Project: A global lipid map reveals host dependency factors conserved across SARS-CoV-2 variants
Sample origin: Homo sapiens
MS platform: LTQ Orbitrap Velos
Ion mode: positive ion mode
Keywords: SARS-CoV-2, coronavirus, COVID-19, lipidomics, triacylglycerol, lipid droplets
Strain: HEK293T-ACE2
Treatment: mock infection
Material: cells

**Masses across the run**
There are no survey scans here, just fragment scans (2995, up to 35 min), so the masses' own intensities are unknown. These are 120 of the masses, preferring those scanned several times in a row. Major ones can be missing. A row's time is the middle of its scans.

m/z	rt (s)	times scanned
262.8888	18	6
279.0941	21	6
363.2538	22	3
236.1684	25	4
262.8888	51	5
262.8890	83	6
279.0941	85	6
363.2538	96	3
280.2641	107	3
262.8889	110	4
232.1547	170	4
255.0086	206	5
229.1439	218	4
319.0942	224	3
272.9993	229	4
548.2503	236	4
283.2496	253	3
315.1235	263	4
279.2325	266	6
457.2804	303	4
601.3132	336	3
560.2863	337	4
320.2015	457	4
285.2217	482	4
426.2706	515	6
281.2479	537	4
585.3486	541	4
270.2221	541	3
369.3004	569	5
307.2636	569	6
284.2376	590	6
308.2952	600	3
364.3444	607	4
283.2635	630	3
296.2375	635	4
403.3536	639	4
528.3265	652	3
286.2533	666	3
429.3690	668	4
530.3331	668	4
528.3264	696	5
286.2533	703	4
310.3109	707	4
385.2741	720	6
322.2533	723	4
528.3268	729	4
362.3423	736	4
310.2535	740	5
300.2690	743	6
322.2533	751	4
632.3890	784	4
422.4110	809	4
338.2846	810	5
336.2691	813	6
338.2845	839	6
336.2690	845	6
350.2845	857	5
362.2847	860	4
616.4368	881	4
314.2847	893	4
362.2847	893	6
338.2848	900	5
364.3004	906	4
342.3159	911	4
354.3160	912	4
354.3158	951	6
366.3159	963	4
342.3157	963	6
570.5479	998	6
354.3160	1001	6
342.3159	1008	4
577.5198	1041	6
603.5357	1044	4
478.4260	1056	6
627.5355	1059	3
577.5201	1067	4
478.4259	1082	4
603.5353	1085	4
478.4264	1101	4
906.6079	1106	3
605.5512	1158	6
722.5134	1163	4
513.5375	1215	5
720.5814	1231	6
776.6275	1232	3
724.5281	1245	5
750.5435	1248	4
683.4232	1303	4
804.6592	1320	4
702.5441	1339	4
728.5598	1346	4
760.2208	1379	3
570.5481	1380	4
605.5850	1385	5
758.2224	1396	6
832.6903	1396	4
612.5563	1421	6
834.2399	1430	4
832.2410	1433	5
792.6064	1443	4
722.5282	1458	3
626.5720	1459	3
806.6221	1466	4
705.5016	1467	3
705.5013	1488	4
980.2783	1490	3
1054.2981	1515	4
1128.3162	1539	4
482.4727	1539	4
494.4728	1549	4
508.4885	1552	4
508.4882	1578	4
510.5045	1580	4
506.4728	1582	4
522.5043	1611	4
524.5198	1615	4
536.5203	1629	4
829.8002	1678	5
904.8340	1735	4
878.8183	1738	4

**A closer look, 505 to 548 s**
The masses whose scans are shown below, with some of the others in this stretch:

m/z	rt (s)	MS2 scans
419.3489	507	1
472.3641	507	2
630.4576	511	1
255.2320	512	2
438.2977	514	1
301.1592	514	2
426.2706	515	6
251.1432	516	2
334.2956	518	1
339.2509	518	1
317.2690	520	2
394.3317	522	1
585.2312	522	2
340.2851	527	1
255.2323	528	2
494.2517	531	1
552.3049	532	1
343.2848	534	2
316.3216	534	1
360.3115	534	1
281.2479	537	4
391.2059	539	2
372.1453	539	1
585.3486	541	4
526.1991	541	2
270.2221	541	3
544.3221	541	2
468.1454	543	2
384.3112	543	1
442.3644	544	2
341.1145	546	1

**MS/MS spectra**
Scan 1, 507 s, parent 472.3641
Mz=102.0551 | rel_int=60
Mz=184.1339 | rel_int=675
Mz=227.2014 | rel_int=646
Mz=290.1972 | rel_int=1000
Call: Ion formula C26H50NO6+; adduct and structure open. (p = 0.93).
Annotated peaks:
  102.0551 C4H8NO2+
  184.1339 C10H18NO2+
  227.2014 C14H27O2+
  290.1972 C14H28NO5+

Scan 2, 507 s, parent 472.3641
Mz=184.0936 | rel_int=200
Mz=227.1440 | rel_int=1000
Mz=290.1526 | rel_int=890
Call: Ion formula C26H50NO6+; adduct and structure open. A better scan would help confirm this. Much of the strong signal is not assigned to this ion.

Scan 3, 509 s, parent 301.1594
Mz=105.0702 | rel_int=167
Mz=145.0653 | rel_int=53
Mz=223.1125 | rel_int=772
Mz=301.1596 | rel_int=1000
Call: Ion formula C22H21O+; adduct and structure open. (p = 0.97).
Annotated peaks:
  105.0702 C8H9+
  145.0653 C10H9O+
  223.1125 C16H15O+ (C6H6 lost)
  301.1596 precursor

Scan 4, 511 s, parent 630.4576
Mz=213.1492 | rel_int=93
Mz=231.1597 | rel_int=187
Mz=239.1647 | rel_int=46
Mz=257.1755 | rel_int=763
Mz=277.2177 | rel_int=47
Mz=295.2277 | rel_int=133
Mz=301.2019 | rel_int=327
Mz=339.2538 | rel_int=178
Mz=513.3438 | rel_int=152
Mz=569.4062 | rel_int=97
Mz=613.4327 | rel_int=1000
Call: Best formula C34H60O9 as [M+NH4]+; not identified further.
Annotated peaks:
  213.1492 C12H21O3+
  231.1597 C12H23O4+
  239.1647 C14H23O3+
  257.1755 C14H25O4+
  277.2177 C18H29O2+
  295.2277 C18H31O3+
  301.2019 C16H29O5+
  339.2538 C20H35O4+
  513.3438 C28H49O8+
  569.4062 C32H57O8+ (C2H7NO lost)
  613.4327 C34H61O9+ (NH3 lost)

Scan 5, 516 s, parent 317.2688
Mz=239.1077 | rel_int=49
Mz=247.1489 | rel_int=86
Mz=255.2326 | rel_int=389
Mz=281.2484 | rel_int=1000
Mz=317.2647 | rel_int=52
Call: C18H37O4+; most likely C18H36O4 as [M+H]+. No structure assigned. (p = 0.98). Likely class: Fatty Acyls.
Annotated peaks:
  255.2326 C16H31O2+ (C2H6O2 lost)
  281.2484 C18H33O2+ (2 H2O lost)
Possible structures for C18H36O4 [M+H]+ (probability):
  16% 9,10-Dihydroxystearic acid, CCCCCCCCC(O)C(O)CCCCCCCC(=O)O
  9% 2-hydroxyethyl 10-hydroxyhexadecanoate, CCCCCCC(O)CCCCCCCCC(=O)OCCO
  4% O=C(CCCCCCCCCCCCCCCO)OCCO (in silico)
  71% none of these

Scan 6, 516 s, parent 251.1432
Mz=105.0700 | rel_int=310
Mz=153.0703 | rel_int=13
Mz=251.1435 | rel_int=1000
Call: Ion formula C18H19O+; adduct and structure open. (p = 0.98).
Annotated peaks:
  105.0700 C8H9+
  153.0703 C12H9+ (C6H10O lost)
  251.1435 precursor

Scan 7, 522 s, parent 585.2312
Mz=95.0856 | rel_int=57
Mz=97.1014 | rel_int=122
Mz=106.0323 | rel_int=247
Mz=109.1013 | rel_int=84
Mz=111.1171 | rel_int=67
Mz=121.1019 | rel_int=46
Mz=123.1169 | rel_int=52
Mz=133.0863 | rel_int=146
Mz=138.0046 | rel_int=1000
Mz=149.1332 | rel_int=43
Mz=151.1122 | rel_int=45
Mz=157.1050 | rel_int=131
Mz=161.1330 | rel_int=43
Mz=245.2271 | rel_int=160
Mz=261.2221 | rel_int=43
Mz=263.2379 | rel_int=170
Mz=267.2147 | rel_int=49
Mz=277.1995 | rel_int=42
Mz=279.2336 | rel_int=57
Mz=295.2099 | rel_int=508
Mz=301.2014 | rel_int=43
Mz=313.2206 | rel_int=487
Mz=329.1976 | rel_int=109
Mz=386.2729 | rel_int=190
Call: Low-mass fragments fit 133.0863 C6H13O3+, 123.1169 C9H15+, 111.1171 C8H15+, 109.1013 C8H13+, 97.1014 C7H13+, 95.0856 C7H11+.

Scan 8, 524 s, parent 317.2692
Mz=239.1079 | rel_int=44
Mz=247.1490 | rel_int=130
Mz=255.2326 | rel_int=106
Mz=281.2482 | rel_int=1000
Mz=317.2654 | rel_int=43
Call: C18H37O4+; most likely C18H36O4 as [M+H]+. No structure assigned. (p = 0.99). Likely class: Fatty Acyls.
Annotated peaks:
  255.2326 C16H31O2+ (C2H6O2 lost)
  281.2482 C18H33O2+ (2 H2O lost)
Possible structures for C18H36O4 [M+H]+ (probability):
  16% 9,10-Dihydroxystearic acid, CCCCCCCCC(O)C(O)CCCCCCCC(=O)O
  9% 2-hydroxyethyl 10-hydroxyhexadecanoate, CCCCCCC(O)CCCCCCCCC(=O)OCCO
  4% O=C(CCCCCCCCCCCCCCCO)OCCO (in silico)
  71% none of these

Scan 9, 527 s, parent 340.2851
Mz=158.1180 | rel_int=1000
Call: C20H38NO3+; most likely C20H37NO3 as [M+H]+. No structure assigned. (p = 0.90). Likely class: Carboxylic acids and derivatives.
Annotated peaks:
  158.1180 C8H16NO2+
Possible structures for C20H37NO3 [M+H]+ (probability):
  26% 2-(dodecanoylamino)oct-2-enoic acid, CCCCCC=C(NC(=O)CCCCCCCCCCC)C(=O)O
  74% none of these

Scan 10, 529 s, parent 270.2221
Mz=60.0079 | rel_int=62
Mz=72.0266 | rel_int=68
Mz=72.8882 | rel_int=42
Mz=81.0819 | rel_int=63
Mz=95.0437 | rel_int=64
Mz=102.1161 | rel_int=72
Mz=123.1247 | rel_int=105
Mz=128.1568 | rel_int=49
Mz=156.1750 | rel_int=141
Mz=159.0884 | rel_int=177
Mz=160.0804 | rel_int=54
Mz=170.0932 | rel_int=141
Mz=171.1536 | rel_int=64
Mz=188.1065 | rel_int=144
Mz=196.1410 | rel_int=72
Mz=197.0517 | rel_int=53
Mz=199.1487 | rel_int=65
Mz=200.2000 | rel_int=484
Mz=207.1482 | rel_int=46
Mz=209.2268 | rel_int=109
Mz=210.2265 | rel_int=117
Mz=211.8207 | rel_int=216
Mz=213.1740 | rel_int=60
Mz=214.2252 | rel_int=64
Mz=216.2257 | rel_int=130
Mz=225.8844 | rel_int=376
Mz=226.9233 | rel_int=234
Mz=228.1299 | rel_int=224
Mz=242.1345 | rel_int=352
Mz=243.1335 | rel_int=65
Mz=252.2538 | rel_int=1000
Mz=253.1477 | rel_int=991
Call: No annotation.

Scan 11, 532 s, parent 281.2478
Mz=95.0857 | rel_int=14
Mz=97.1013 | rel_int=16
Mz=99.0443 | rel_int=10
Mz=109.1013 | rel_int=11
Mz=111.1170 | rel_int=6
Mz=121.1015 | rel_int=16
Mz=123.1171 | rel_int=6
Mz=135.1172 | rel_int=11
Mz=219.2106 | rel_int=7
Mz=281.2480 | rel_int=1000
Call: Ion formula C18H33O2+; adduct and structure open. (p = 0.99).
Annotated peaks:
  95.0857 C7H11+
  97.1013 C7H13+
  99.0443 C5H7O2+
  109.1013 C8H13+
  111.1170 C8H15+
  121.1015 C9H13+
  123.1171 C9H15+
  135.1172 C10H15+
  219.2106 C16H27+ (C2H6O2 lost)
  281.2480 precursor

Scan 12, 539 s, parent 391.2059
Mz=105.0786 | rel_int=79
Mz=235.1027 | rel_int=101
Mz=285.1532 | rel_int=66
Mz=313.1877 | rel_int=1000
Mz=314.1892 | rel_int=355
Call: Ranked ion formulas (unconfirmed): C21H31N2O3S+, score 0.41.

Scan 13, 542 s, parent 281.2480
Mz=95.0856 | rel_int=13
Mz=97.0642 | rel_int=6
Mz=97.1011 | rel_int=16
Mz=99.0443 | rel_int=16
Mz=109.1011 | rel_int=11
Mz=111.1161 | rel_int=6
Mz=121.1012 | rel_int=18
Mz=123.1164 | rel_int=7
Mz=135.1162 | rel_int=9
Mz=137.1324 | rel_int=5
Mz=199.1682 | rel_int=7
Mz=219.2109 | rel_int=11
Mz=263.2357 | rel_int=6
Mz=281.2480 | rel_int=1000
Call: Ion formula C18H33O2+; adduct and structure open. (p = 0.98).
Annotated peaks:
  95.0856 C7H11+
  97.0642 C6H9O+
  97.1011 C7H13+
  99.0443 C5H7O2+
  109.1011 C8H13+
  111.1161 C8H15+
  121.1012 C9H13+
  123.1164 C9H15+
  135.1162 C10H15+
  137.1324 C10H17+
  219.2109 C16H27+ (C2H6O2 lost)
  281.2480 precursor

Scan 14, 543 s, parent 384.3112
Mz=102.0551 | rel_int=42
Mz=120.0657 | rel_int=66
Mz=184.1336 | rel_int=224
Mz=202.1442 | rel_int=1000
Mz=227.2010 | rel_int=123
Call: Ion formula C22H42NO4+; adduct and structure open. (p = 0.98).
Annotated peaks:
  102.0551 C4H8NO2+
  120.0657 C4H10NO3+
  184.1336 C10H18NO2+
  202.1442 C10H20NO3+
  227.2010 C14H27O2+

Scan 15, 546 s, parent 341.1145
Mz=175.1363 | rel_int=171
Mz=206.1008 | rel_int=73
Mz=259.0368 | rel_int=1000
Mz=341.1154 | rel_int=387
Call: C19H21N2S2+; most likely C19H20N2S2 as [M+H]+. No structure assigned. (p = 0.98). Likely class: Benzothiazoles.
Annotated peaks:
  175.1363 C12H17N+•
  206.1008 C12H16NS+
  259.0368 C13H11N2S2+ (C6H10 lost)
  341.1154 precursor
Possible structures for C19H20N2S2 [M+H]+ (probability):
  16% c1ccc2sc(Sc3ccc(NC4CCCCC4)cc3)nc2c1 (in silico)
  84% none of these

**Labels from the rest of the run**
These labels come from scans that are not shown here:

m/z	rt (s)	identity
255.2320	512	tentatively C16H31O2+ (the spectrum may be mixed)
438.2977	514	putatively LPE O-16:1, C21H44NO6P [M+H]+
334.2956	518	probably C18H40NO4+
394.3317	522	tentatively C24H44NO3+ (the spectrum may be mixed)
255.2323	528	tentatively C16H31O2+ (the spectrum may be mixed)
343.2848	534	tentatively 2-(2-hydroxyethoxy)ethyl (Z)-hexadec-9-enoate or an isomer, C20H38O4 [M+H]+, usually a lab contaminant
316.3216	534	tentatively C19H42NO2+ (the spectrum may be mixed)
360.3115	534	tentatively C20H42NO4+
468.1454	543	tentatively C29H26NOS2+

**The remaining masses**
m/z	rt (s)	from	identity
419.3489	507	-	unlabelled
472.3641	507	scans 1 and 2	C26H50NO6+
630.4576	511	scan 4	probably C34H60O9 [M+NH4]+
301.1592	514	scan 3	C22H21O+
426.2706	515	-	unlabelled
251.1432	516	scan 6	C18H19O+
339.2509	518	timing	probably [M+Na]+ of the molecule that gives 317.2690 (C18H36O4)
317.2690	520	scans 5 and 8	probably C18H36O4 [M+H]+
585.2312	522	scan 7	unlabelled
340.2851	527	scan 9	probably C20H37NO3 [M+H]+
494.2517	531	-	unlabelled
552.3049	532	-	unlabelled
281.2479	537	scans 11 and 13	C18H33O2+
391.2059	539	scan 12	unlabelled
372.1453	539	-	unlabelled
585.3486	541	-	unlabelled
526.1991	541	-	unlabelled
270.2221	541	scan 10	unlabelled
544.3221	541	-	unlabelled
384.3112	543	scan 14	C22H42NO4+
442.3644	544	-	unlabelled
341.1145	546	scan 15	probably C19H20N2S2 [M+H]+

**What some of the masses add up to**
- At 520 s, 2 masses probably come from one molecule, C18H36O4: 317.2690 [M+H]+ and 339.2509 [M+Na]+.